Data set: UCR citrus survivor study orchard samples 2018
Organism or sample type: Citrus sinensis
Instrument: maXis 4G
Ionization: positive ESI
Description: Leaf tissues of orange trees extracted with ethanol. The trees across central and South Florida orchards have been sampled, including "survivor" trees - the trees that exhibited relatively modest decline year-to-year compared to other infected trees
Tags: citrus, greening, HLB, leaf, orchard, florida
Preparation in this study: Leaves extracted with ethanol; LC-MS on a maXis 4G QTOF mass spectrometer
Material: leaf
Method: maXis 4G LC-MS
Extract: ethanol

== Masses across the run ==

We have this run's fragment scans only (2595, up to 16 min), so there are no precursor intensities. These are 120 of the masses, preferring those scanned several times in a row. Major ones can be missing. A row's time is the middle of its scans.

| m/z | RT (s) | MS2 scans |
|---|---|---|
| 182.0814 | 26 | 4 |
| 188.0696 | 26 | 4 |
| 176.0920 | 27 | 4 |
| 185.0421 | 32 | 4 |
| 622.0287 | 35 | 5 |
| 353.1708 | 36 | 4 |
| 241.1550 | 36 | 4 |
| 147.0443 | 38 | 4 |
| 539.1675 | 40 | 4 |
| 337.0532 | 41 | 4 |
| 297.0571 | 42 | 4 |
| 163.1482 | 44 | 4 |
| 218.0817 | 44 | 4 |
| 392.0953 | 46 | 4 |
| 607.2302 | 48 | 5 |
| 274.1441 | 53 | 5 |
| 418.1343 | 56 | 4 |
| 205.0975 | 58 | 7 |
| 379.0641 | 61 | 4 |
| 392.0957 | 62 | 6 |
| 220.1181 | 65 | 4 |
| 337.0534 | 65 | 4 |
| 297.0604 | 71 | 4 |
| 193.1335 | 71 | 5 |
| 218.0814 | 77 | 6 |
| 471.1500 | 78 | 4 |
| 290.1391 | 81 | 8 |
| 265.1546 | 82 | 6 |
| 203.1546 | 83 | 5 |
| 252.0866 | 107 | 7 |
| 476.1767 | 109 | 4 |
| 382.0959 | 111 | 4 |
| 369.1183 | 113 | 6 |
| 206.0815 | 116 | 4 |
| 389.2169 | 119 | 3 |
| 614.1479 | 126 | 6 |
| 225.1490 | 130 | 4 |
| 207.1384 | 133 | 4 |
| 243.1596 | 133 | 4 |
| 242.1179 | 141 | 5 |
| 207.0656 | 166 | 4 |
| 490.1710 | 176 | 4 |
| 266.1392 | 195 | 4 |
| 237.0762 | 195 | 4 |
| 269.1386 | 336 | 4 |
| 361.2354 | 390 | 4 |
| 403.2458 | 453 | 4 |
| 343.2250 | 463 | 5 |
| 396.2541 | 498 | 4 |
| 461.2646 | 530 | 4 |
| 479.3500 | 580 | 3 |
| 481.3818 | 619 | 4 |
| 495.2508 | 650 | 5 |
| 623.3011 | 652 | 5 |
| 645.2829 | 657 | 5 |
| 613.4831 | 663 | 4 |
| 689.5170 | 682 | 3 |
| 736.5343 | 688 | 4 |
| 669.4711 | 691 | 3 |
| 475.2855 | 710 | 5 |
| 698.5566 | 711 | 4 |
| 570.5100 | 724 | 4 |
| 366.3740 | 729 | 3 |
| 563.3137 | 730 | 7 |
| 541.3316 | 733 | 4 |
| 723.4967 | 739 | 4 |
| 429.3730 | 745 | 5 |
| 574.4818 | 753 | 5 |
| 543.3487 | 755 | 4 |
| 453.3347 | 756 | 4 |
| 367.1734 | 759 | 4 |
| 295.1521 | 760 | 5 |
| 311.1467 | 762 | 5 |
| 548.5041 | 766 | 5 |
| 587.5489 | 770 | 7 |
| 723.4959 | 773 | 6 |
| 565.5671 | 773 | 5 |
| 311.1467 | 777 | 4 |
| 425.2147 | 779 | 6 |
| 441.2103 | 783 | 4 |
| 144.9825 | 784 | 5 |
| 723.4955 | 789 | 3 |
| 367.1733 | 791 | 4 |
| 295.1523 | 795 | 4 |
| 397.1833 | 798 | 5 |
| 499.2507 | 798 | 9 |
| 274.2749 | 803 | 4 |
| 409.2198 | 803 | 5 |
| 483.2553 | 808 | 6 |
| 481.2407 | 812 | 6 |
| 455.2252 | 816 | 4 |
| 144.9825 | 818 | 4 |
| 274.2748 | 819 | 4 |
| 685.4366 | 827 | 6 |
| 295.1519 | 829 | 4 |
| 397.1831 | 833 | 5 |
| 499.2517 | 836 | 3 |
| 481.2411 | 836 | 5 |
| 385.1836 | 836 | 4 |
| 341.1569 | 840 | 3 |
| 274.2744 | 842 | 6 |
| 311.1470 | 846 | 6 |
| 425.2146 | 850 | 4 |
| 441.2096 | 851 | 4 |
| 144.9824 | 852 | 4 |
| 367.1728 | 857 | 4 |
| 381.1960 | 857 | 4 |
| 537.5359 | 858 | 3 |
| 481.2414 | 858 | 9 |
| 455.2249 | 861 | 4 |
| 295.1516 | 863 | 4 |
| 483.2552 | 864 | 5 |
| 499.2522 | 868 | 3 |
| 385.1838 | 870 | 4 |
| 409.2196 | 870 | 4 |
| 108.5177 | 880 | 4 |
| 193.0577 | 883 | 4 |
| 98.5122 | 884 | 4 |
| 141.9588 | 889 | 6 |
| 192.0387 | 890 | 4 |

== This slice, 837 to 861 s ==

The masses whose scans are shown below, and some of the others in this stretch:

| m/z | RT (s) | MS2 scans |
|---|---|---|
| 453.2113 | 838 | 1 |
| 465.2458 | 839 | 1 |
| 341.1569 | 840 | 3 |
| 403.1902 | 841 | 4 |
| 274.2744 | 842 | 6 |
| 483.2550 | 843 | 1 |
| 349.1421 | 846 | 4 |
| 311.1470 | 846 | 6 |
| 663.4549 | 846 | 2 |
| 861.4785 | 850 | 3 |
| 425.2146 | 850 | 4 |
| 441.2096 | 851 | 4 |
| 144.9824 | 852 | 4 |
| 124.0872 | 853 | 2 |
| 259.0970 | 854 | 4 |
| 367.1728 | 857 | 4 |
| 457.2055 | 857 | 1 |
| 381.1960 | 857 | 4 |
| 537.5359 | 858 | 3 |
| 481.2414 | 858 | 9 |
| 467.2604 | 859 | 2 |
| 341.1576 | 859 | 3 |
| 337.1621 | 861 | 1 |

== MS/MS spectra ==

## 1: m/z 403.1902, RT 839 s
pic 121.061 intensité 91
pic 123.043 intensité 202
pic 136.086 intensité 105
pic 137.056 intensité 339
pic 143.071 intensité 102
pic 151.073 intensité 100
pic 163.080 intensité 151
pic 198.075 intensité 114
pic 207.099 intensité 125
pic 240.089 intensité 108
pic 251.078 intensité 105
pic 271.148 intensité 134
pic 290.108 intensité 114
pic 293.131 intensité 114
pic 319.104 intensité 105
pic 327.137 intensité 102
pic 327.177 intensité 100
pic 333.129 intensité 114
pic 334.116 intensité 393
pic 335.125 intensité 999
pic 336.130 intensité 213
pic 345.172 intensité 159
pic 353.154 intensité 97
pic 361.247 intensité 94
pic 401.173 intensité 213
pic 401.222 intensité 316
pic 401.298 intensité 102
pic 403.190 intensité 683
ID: Losses from the precursor: C5H8O4 to 271.148. Fragments with one fitting formula: 143.071 C7H11O3+.

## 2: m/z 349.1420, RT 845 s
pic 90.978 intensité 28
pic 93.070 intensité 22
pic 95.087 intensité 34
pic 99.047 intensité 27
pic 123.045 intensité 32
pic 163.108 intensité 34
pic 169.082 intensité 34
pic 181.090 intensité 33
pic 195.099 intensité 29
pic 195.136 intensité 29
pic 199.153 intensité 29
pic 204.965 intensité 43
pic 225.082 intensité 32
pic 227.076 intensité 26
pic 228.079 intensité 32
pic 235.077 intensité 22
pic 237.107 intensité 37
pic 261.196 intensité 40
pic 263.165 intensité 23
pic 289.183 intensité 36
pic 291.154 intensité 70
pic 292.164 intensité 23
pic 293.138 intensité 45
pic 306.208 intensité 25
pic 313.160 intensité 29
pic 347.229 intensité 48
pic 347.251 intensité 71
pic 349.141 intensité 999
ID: Best ion formula, uncertain: C20H22NaO4+.

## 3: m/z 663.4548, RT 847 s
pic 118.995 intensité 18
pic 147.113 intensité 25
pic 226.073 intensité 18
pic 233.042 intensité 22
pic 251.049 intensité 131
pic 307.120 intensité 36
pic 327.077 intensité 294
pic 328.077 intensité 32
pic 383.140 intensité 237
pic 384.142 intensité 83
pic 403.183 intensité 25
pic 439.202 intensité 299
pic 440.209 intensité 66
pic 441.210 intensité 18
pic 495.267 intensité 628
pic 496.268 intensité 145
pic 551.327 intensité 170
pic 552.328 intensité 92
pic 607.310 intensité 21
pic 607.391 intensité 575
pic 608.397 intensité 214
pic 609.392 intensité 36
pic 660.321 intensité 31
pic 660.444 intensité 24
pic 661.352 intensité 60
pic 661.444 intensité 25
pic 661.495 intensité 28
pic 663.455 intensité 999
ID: Likely Tris(2,4-di-tert-butylphenyl)phosphate, CC(C)(C)c1ccc(OP(=O)(Oc2ccc(C(C)(C)C)cc2C(C)(C)C)Oc2ccc(C(C)(C)C)cc2C(C)(C)C)c(C(C)(C)C)c1 (C42H63O4P, [M+H]+). (p = 0.80). Likely class: Organic phosphoric acids and derivatives.
Annotated peaks:
- 383.140: C22H24O4P+
- 495.267: C30H40O4P+
- 607.391: C38H56O4P+
- 663.455: C42H64O4P+ precursor
Possible structures for C42H63O4P [M+H]+ (probability):
- Tris(2,4-di-tert-butylphenyl)phosphate, CC(C)(C)c1ccc(OP(=O)(Oc2ccc(C(C)(C)C)cc2C(C)(C)C)Oc2ccc(C(C)(C)C)cc2C(C)(C)C)c(C(C)(C)C)c1 (80%)
- something else (20%)

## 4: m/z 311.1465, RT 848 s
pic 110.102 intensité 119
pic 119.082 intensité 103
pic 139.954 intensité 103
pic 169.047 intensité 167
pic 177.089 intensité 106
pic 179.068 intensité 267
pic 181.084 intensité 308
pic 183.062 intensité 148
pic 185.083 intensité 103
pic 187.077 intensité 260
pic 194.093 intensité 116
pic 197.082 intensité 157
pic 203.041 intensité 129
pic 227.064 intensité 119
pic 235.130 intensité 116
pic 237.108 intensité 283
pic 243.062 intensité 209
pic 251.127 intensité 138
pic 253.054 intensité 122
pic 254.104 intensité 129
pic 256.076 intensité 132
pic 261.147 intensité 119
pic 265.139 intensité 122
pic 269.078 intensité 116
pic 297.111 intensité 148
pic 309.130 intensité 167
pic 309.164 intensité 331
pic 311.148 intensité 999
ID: Best ion formula, uncertain: C14H24NaO6+. This scan alone may not settle the call.

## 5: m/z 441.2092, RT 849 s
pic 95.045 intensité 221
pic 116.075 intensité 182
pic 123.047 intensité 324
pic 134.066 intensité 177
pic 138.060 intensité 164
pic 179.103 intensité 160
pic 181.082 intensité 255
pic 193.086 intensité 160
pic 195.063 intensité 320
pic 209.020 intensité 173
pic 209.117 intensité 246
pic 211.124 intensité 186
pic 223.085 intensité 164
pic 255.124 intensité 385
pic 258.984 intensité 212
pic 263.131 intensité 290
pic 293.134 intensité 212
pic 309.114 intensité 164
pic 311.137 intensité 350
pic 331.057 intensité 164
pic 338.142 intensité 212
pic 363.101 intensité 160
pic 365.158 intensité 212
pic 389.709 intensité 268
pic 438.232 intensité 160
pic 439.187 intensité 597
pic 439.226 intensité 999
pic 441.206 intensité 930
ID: Unassigned.

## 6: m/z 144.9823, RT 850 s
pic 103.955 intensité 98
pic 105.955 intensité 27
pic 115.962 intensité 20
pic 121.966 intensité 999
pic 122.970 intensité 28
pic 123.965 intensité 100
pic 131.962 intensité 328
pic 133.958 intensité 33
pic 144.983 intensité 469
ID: Likely inorganic or metal-containing ion. (p = 0.80)

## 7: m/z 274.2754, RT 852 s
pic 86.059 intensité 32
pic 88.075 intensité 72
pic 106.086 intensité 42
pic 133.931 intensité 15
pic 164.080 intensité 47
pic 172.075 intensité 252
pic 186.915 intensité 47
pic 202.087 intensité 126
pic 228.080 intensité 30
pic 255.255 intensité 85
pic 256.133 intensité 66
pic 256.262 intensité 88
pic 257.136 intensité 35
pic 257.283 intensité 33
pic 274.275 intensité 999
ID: Best ion formula, uncertain: C16H36NO2+. This scan alone may not settle the call.

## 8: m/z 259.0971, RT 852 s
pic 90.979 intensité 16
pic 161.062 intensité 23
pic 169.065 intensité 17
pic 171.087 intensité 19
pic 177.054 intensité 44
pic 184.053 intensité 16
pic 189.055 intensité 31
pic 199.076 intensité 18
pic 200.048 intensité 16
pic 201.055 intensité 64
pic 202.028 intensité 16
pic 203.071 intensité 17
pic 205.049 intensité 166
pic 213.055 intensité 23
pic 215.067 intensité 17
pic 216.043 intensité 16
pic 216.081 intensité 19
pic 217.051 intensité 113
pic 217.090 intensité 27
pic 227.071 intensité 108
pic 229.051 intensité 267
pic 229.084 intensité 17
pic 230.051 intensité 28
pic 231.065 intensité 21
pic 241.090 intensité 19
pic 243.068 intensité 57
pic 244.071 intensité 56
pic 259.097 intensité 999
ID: The ion is C15H15O4+. This scan alone may not settle the call.

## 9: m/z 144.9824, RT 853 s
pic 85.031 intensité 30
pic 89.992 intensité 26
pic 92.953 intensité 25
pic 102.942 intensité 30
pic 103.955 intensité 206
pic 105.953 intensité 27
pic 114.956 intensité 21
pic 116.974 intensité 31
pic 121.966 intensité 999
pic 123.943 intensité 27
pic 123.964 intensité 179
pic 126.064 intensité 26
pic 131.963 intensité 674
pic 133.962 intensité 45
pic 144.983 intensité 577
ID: Likely inorganic or metal-containing ion. (p = 0.80)

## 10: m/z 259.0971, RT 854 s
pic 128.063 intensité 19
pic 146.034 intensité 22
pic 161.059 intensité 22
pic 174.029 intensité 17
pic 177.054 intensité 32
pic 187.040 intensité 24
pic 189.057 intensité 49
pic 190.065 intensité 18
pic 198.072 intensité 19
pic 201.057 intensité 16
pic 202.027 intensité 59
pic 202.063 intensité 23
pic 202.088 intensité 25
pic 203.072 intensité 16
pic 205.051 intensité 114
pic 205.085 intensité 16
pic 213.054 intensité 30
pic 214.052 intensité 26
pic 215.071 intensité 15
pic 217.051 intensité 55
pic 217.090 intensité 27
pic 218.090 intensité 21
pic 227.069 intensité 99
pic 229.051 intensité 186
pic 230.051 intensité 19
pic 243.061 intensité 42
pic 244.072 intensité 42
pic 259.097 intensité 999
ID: The ion is C15H15O4+. This scan alone may not settle the call. (p = 0.98).
Annotated peaks:
- 128.063: C10H8+•
- 161.059: C10H9O2+
- 187.040: C11H7O3+
- 202.027: C11H6O4+•
- 202.063: C12H10O3+•
- 205.051: C11H9O4+
- 213.054: C13H9O3+
- 215.071: C13H11O3+
- 217.051: C12H9O4+
- 229.051: C13H9O4+
- 259.097: C15H15O4+ precursor
Possible structures for C15H14O4 [M+H]+ (probability):
- 4-methoxy-8,8-dimethylpyrano[2,3-f]chromen-2-one, COc1cc(=O)oc2c3c(ccc12)OC(C)(C)C=C3 (12%)
- Xanthoxyletin, COc1c2c(cc3oc(=O)ccc13)OC(C)(C)C=C2 (8%)
- Alloxanthoxyletin, COc1cc2oc(=O)ccc2c2c1C=CC(C)(C)O2 (7%)
- 5-Methoxyseselin, COc1cc2c(c3oc(=O)ccc13)C=CC(C)(C)O2 (4%)
- something else (69%)

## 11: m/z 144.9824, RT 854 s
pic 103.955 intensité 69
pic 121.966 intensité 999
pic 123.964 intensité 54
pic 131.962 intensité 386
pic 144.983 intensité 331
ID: Likely inorganic or metal-containing ion. (p = 0.80)

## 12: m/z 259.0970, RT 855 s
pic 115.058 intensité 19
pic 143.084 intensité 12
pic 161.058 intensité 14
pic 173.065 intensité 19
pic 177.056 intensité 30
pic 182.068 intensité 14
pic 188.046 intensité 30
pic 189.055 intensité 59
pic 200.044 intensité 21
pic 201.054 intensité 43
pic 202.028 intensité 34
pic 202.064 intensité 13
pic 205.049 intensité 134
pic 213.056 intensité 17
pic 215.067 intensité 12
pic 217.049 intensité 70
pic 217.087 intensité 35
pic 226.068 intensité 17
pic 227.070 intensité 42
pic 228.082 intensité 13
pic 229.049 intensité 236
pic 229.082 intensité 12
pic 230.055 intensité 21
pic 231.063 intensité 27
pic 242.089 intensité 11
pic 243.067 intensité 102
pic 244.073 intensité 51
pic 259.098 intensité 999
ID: The ion is C15H15O4+. This scan alone may not settle the call. (p = 0.98).
Annotated peaks:
- 177.056: C10H9O3+
- 189.055: C11H9O3+
- 201.054: C12H9O3+
- 205.049: C11H9O4+
- 213.056: C13H9O3+
- 217.087: C13H13O3+
- 229.049: C13H9O4+
- 259.098: C15H15O4+ precursor
Possible structures for C15H14O4 [M+H]+ (probability):
- 4-methoxy-8,8-dimethylpyrano[2,3-f]chromen-2-one, COc1cc(=O)oc2c3c(ccc12)OC(C)(C)C=C3 (12%)
- Xanthoxyletin, COc1c2c(cc3oc(=O)ccc13)OC(C)(C)C=C2 (8%)
- Alloxanthoxyletin, COc1cc2oc(=O)ccc2c2c1C=CC(C)(C)O2 (7%)
- 5-Methoxyseselin, COc1cc2c(c3oc(=O)ccc13)C=CC(C)(C)O2 (4%)
- something else (69%)

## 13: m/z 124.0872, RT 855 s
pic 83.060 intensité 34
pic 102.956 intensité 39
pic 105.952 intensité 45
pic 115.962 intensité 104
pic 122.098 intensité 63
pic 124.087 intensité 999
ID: The ion is C6H10N3+. This scan alone may not settle the call.

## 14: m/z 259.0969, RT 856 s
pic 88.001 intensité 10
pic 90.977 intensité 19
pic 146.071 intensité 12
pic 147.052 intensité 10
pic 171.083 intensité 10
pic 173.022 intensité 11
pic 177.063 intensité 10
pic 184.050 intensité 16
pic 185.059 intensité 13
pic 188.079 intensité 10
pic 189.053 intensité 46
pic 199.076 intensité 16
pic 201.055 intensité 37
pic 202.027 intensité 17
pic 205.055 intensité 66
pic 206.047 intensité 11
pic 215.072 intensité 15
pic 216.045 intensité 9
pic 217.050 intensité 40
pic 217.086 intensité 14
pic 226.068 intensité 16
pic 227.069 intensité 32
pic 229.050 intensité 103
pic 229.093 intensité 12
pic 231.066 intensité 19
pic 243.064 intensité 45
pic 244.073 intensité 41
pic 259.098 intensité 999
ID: The ion is C15H15O4+. This scan alone may not settle the call.

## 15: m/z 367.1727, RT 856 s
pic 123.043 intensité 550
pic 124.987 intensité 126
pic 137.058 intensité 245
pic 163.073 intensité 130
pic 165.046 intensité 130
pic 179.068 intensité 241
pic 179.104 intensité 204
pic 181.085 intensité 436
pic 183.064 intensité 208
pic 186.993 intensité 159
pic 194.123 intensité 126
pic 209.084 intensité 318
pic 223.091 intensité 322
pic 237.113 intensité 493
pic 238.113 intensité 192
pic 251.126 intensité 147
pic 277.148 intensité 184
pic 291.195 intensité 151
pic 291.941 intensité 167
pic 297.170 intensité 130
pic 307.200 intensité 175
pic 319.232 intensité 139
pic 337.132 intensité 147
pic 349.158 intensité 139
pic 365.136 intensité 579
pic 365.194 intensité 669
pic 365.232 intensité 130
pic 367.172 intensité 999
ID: Best ion formula, uncertain: C17H28NaO7+. The call may need more than this one scan.

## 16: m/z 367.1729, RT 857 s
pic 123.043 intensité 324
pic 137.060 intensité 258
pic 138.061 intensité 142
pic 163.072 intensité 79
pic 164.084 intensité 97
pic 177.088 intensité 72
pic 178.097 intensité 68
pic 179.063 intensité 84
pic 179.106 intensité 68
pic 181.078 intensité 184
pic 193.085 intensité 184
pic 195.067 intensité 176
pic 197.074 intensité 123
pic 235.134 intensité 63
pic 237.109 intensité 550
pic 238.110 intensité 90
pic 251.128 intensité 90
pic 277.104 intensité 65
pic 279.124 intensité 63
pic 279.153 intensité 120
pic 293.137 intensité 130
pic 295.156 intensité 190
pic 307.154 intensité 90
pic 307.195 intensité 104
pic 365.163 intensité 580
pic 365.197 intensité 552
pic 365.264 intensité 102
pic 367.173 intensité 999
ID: Best ion formula, uncertain: C17H28NaO7+. The call may need more than this one scan.

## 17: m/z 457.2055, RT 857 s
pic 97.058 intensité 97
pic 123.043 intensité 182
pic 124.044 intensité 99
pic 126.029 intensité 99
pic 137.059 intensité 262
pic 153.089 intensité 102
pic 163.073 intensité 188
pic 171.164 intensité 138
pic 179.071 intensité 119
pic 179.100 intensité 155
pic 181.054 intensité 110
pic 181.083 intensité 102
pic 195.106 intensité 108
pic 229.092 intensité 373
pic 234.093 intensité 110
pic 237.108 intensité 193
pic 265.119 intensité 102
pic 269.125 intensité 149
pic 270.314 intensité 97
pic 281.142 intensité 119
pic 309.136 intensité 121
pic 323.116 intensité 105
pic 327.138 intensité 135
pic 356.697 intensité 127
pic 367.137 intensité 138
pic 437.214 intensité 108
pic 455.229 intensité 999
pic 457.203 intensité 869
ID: Best ion formula, uncertain: C20H34NaO10+. The call may need more than this one scan.

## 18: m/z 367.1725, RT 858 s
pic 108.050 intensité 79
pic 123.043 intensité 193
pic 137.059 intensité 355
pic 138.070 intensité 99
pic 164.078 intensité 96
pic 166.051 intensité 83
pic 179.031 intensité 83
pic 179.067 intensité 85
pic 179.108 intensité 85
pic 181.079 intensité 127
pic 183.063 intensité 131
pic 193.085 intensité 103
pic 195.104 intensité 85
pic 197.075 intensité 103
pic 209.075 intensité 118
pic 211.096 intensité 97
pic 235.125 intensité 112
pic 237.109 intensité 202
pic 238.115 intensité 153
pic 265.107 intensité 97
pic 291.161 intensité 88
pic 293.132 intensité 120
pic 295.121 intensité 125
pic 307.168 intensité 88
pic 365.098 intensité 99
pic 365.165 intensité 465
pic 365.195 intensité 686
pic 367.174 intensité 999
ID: Best ion formula, uncertain: C17H28NaO7+. The call may need more than this one scan.

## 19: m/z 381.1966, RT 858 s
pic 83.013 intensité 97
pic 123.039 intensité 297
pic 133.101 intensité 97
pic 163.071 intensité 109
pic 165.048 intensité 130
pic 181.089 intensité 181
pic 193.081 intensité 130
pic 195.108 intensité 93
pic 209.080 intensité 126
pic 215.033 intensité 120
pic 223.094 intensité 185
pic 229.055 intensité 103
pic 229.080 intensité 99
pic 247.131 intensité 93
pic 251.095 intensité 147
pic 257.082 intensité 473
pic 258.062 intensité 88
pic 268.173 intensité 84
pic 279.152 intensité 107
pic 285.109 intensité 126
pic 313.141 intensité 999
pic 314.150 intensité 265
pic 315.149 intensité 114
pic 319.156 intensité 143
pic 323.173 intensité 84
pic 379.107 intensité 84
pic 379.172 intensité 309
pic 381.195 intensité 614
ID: Fragments with one fitting formula: 133.101 C10H13+, 83.013 C4H3O2+.

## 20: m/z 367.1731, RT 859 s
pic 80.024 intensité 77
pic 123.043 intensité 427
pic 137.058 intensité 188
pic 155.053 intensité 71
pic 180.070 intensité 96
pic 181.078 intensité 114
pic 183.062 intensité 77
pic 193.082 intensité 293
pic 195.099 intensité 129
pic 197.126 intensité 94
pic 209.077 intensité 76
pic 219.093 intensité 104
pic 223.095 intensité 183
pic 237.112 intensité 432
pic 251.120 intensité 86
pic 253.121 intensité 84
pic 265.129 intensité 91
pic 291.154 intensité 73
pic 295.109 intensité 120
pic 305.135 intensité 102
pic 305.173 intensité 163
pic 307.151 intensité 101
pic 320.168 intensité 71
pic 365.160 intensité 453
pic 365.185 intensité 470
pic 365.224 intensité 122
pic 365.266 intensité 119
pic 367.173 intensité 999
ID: Best ion formula, uncertain: C17H28NaO7+. The call may need more than this one scan.

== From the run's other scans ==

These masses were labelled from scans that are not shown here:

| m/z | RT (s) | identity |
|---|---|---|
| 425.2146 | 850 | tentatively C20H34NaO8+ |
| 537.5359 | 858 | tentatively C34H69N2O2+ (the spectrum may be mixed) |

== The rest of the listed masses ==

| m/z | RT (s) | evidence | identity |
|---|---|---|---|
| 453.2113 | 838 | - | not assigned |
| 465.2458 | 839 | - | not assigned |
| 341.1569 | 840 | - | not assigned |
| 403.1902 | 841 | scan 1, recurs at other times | not assigned (perhaps background, or a peak's tail) |
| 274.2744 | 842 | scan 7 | tentatively C16H36NO2+ |
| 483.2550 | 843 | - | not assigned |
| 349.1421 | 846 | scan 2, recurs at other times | tentatively C20H22NaO4+ (perhaps background, or a peak's tail) |
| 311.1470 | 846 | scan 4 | tentatively C14H24NaO6+ |
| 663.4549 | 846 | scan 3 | likely Tris(2,4-di-tert-butylphenyl)phosphate, C42H63O4P [M+H]+, usually a lab contaminant |
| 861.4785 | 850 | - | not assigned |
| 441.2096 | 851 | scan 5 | not assigned |
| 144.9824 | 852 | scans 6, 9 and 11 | probably an inorganic or metal-containing ion |
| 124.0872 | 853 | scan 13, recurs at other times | probably C6H10N3+ (perhaps background, or a peak's tail) |
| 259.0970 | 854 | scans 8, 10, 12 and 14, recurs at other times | probably C15H15O4+ (perhaps background, or a peak's tail) |
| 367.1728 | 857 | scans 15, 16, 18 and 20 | tentatively C17H28NaO7+ |
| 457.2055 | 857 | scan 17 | tentatively C20H34NaO10+ |
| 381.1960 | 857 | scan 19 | not assigned |
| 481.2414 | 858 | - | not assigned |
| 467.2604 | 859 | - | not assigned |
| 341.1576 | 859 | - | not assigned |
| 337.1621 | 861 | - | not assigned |